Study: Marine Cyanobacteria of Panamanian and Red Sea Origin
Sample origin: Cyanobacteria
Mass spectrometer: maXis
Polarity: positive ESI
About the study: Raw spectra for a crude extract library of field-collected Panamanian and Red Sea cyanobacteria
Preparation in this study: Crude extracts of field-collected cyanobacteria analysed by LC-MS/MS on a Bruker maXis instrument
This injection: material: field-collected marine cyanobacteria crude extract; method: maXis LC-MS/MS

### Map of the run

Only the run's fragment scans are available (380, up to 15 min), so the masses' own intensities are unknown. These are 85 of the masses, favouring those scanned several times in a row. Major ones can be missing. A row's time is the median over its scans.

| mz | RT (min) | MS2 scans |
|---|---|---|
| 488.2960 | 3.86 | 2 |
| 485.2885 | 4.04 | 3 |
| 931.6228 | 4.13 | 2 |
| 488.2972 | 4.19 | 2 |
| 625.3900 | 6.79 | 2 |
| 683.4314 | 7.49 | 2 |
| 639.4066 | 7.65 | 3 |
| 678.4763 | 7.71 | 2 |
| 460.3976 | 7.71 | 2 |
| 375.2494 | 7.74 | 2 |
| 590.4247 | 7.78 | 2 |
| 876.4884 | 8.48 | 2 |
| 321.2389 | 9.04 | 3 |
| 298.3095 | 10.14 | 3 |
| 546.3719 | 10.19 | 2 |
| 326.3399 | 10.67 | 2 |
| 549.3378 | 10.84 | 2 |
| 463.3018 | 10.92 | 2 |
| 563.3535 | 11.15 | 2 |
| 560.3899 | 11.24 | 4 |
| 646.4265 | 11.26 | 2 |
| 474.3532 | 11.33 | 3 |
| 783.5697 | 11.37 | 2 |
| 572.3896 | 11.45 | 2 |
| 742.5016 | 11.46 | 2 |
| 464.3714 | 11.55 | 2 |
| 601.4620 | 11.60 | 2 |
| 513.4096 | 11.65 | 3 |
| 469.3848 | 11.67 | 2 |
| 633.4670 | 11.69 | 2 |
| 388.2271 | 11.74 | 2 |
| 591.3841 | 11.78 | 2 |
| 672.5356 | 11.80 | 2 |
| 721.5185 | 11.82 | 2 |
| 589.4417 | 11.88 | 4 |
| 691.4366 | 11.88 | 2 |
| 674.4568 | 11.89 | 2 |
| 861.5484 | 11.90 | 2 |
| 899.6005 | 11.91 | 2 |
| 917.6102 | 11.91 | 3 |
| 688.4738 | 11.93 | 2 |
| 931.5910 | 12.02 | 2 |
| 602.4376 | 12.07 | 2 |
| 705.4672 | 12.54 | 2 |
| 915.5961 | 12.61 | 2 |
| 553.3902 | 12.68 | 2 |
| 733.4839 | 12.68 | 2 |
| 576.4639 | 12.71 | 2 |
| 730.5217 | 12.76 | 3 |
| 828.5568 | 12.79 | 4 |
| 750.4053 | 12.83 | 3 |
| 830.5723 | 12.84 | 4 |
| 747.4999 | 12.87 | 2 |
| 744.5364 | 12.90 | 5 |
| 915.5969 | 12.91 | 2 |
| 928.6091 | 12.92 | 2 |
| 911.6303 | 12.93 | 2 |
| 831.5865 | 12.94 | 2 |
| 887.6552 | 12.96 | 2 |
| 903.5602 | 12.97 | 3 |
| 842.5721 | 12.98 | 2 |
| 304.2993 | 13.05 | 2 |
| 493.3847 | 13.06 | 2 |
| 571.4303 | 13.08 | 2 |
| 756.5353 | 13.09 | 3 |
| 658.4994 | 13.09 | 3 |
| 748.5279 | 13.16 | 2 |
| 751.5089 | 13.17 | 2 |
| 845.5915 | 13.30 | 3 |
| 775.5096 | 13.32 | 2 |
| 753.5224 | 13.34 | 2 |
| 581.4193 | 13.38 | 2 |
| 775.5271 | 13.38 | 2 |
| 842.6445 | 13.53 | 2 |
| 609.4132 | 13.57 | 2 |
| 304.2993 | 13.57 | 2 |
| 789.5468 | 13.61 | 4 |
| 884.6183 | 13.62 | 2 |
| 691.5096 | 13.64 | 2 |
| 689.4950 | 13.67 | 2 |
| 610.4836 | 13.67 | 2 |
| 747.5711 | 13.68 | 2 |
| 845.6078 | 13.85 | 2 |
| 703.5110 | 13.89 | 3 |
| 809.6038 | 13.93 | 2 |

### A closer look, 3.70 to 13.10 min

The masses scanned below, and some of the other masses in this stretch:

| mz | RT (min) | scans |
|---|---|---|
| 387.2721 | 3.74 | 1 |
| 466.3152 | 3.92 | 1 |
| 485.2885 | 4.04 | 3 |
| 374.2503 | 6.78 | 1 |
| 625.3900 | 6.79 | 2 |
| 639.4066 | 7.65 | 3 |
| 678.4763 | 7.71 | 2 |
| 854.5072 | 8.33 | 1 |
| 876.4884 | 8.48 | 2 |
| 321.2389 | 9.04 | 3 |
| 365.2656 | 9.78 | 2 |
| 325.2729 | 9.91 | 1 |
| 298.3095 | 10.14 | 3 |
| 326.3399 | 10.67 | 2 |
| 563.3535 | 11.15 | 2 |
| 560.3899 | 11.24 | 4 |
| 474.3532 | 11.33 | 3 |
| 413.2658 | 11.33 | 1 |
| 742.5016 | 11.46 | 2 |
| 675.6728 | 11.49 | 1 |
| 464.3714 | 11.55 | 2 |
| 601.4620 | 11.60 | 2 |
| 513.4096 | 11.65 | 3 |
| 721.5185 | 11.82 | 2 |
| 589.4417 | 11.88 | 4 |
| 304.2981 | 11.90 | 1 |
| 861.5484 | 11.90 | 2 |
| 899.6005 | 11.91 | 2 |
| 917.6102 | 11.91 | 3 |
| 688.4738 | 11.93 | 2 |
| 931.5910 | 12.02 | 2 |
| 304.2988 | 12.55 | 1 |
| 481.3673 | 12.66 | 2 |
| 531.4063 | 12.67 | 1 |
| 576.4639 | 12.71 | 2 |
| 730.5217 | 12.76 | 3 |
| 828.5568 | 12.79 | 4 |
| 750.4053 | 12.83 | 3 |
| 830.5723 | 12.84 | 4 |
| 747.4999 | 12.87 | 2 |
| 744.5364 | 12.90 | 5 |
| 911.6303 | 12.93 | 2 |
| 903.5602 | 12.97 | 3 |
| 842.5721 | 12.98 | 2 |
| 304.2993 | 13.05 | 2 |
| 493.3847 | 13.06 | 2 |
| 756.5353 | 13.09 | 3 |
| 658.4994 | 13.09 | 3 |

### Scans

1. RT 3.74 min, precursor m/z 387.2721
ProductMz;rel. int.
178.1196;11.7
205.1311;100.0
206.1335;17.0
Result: The ion is C20H36N4NaO2+. Estimated probability 0.98.
Fragment ions:
178.1196: C9H17NNaO+
205.1311: C10H18N2NaO+ (C10H18N2O lost)

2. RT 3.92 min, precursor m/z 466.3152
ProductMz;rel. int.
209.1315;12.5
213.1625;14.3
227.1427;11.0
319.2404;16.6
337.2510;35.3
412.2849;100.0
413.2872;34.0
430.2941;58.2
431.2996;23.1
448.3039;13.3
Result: [M+H]+ of C26H43NO6; best candidate, uncertain: glycocholic acid, CC(CCC(=O)NCC(=O)O)C1CCC2C3C(O)CC4CC(O)CCC4(C)C3CC(O)C12C. Estimated probability 0.68. Class: Steroids and steroid derivatives.
Ranked candidates for C26H43NO6 [M+H]+:
glycocholic acid, CC(CCC(=O)NCC(=O)O)C1CCC2C3C(O)CC4CC(O)CCC4(C)C3CC(O)C12C (0.68)
CC(CCC(=O)NCC(=O)O)C1CCC2C3(O)CCC4CC(O)CCC4(C)C3CC(O)C12C (0.04)
not listed (0.28)
Fragment ions:
209.1315: C16H17+
213.1625: C16H21+
227.1427: C16H19O+
319.2404: C24H31+
337.2510: C24H33O+
412.2849: C26H38NO3+ (3 H2O lost)
430.2941: C26H40NO4+ (2 H2O lost)
448.3039: C26H42NO5+ (H2O lost)

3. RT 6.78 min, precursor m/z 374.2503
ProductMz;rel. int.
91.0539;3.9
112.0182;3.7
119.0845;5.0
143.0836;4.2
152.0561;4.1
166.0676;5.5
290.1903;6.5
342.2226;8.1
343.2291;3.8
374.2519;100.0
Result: Ion C23H36NOS+, likely [M+H]+ of C23H35NOS; structure open. Estimated probability 0.93.
Ranked candidates for C23H35NOS [M+H]+:
Curacin A, C=CCC(CCC(C)=CC=CCCC=CC1CSC(C2CC2C)=N1)OC (0.47)
C=CCCC1=NC(C=CCCC=CC=C(C)CCC(CC=C)OC)CS1 (0.09)
CCCCCCCN1C(=S)CCC1C=CCCc1cccc(COC)c1 (0.03)
not listed (0.41)
Fragment ions:
91.0539: C7H7+
119.0845: C9H11+
166.0676: C9H12NS+
290.1903: C18H28NS+ (C5H8O lost)
342.2226: C22H32NS+ (CH4O lost)
374.2519: C23H36NOS+ (precursor)

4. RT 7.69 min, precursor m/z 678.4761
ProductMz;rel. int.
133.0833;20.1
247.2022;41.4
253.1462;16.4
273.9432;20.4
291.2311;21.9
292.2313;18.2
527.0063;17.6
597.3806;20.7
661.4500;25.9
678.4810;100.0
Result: Best ion formula, uncertain: C35H68NO11+. A better scan would help confirm this.

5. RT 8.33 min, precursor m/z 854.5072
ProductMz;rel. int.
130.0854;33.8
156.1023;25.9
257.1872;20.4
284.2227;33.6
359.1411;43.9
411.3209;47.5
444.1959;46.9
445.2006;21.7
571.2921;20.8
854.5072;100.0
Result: Tentatively Apratoxin H, CCC(C)C1C(=O)N2CCCCC2C(=O)OC(C(C)(C)C)CC(C)CC(O)C(C)C2=NC(C=C(C)C(=O)NC(Cc3ccc(OC)cc3)C(=O)N(C)C(C)C(=O)N1C)CS2 or a related isomer (C46H71N5O8S, [M+H]+). Estimated probability 0.67. Class: Peptidomimetics.
Fragment ions:
130.0854: C6H12NO2+
156.1023: C8H14NO2+
284.2227: C16H30NO3+
571.2921: C30H43N4O5S+
854.5072: C46H72N5O8S+ (precursor)

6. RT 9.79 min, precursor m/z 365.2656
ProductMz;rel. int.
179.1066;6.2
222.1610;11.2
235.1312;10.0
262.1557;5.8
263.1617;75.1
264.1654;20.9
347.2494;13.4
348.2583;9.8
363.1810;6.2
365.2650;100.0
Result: Best ion formula, uncertain: C20H38NaO4+. Estimated probability 0.67.
Fragment ions:
179.1066: C11H15O2+
235.1312: C12H20NaO3+ (C8H18O lost)
263.1617: C14H24NaO3+ (C6H14O lost)
365.2650: C20H38NaO4+ (precursor)

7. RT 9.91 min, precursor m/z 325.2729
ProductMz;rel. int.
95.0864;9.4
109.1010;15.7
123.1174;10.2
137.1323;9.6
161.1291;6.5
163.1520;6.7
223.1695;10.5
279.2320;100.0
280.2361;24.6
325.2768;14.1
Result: Best ion formula, uncertain: C20H37O3+. Estimated probability 0.83.
Fragment ions:
95.0864: C7H11+
109.1010: C8H13+
123.1174: C9H15+
137.1323: C10H17+ (C10H20O3 lost)
223.1695: C14H23O2+ (C6H14O lost)
279.2320: C18H31O2+ (C2H6O lost)
325.2768: C20H37O3+ (precursor)

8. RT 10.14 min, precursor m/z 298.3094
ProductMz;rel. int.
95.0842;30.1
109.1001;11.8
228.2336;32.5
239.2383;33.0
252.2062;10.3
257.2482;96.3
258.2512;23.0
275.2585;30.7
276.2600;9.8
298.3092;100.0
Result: Best ion formula, uncertain: C19H40NO+.

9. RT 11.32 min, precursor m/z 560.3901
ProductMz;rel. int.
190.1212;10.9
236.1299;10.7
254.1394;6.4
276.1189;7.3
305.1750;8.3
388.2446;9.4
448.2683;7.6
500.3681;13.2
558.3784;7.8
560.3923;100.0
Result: Ion C31H55NNaO6+, likely [M+Na]+ of C31H55NO6; structure open. Estimated probability 0.74.
Fragment ions:
236.1299: C13H18NO3+
276.1189: C13H19NNaO4+
388.2446: C21H35NNaO4+ (C10H20O2 lost)
448.2683: C23H39NNaO6+ (C8H16 lost)
500.3681: C29H51NNaO4+ (C2H4O2 lost)
560.3923: C31H55NNaO6+ (precursor)

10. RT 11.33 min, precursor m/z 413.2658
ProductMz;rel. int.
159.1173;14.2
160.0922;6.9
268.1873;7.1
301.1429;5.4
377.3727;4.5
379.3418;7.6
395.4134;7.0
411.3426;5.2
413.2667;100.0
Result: Best ion formula, uncertain: C24H38NaO4+.

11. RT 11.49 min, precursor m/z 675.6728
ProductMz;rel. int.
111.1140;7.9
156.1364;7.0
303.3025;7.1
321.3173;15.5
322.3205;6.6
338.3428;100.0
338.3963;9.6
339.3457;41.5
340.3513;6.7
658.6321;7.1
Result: The ion is C44H87N2O2+. Estimated probability 0.99. Class: Fatty Acyls.
Fragment ions:
321.3173: C22H41O+
338.3428: C22H44NO+

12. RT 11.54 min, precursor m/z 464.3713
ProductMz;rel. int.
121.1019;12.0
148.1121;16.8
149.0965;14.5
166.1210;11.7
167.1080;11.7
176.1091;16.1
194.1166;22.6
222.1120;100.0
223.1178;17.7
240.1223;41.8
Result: The ion is C28H50NO4+. Estimated probability 0.93. Class: Fatty Acyls.
Fragment ions:
121.1019: C9H13+
148.1121: C10H14N+
149.0965: C10H13O+
166.1210: C10H16NO+
167.1080: C10H15O2+
176.1091: C11H14NO+
194.1166: C11H16NO2+
222.1120: C12H16NO3+
240.1223: C12H18NO4+

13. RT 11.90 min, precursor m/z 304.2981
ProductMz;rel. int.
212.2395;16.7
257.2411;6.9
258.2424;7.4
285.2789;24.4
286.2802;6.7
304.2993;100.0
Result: Best ion formula, uncertain: C21H38N+. A better scan would help confirm this.

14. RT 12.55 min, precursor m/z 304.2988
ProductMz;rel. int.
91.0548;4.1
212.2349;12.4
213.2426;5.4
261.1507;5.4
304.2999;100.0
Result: The ion is C21H38N+. Estimated probability 0.92. Class: Benzene and substituted derivatives.
Fragment ions:
91.0548: C7H7+
212.2349: C14H30N+ (C7H8 lost)
304.2999: C21H38N+ (precursor)

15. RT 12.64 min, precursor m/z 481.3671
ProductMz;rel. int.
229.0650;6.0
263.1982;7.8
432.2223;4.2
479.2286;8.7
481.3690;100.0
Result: Best ion formula, uncertain: C27H54NaO3S+. This ion alone may not settle the call.

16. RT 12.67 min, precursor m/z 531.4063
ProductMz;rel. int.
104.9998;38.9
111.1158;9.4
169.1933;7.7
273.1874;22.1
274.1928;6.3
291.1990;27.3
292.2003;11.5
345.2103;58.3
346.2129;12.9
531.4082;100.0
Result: Ion C30H59O5S+, likely [M+H]+ of C30H58O5S; structure open. Estimated probability 0.94. Class: Carboxylic acids and derivatives.
Ranked candidates for C30H58O5S [M+H]+:
Didodecyl 3,3'-sulphinylbispropionate, CCCCCCCCCCCCOC(=O)CC[S+]([O-])CCC(=O)OCCCCCCCCCCCC (0.21)
CCCCCCCCCCCCOC(=O)CCSCCC(=O)OCCCCCCC(O)CCCCC (0.12)
not listed (0.67)
Fragment ions:
104.9998: C3H5O2S+
111.1158: C8H15+
169.1933: C12H25+
345.2103: C18H33O4S+ (C12H26O lost)
531.4082: C30H59O5S+ (precursor)

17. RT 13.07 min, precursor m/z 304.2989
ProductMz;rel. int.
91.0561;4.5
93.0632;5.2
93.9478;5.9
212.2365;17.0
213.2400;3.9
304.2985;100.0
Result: The ion is C21H38N+. Estimated probability 1.00. Class: Benzene and substituted derivatives.
Fragment ions:
91.0561: C7H7+
212.2365: C14H30N+ (C7H8 lost)
304.2985: C21H38N+ (precursor)

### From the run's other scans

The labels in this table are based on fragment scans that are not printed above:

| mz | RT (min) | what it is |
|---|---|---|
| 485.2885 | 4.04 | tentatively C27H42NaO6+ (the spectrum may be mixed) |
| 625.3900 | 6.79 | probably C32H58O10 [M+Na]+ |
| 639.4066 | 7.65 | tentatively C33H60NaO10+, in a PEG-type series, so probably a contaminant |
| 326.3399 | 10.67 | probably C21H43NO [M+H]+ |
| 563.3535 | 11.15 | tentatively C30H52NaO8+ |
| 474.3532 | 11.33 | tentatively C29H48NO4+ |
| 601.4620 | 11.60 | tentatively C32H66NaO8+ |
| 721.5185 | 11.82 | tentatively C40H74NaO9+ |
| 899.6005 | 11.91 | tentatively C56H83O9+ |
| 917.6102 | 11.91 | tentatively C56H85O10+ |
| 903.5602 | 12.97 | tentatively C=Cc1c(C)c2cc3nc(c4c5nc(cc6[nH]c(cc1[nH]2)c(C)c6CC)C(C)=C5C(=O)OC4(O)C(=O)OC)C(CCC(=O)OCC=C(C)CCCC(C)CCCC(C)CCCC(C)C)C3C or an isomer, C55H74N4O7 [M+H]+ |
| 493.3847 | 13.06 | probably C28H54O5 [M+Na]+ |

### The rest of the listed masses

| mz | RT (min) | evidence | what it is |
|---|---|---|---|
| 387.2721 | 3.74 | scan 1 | C20H36N4NaO2+ |
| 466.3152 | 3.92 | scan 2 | tentatively glycocholic acid, C26H43NO6 [M+H]+ |
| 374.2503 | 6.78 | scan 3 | probably C23H35NOS [M+H]+ |
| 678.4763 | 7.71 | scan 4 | tentatively C35H68NO11+ |
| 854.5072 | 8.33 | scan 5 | tentatively Apratoxin H or an isomer, C46H71N5O8S [M+H]+ |
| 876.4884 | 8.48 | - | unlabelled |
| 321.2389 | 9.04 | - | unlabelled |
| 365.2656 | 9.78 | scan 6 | tentatively C20H38NaO4+ |
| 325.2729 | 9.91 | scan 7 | tentatively C20H37O3+ |
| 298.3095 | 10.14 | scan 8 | tentatively C19H40NO+ |
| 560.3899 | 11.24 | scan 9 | probably C31H55NO6 [M+Na]+ |
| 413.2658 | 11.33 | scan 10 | tentatively C24H38NaO4+ |
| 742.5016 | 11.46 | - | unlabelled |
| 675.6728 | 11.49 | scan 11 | C44H87N2O2+ |
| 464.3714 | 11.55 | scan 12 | C28H50NO4+ |
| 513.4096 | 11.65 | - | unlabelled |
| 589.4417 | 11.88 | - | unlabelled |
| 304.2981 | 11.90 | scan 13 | tentatively C21H38N+ |
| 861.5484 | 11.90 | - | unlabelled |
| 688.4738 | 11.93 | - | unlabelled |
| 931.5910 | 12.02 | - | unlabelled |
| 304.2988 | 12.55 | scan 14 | C21H38N+ |
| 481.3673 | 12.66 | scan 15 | tentatively C27H54NaO3S+ |
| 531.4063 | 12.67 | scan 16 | probably C30H58O5S [M+H]+ |
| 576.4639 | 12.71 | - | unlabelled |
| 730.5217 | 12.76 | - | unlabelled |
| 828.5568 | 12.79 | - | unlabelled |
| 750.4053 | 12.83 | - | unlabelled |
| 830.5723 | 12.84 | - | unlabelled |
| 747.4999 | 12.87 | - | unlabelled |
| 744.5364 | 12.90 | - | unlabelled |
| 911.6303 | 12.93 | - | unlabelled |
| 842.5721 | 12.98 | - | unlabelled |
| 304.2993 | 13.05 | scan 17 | C21H38N+ |
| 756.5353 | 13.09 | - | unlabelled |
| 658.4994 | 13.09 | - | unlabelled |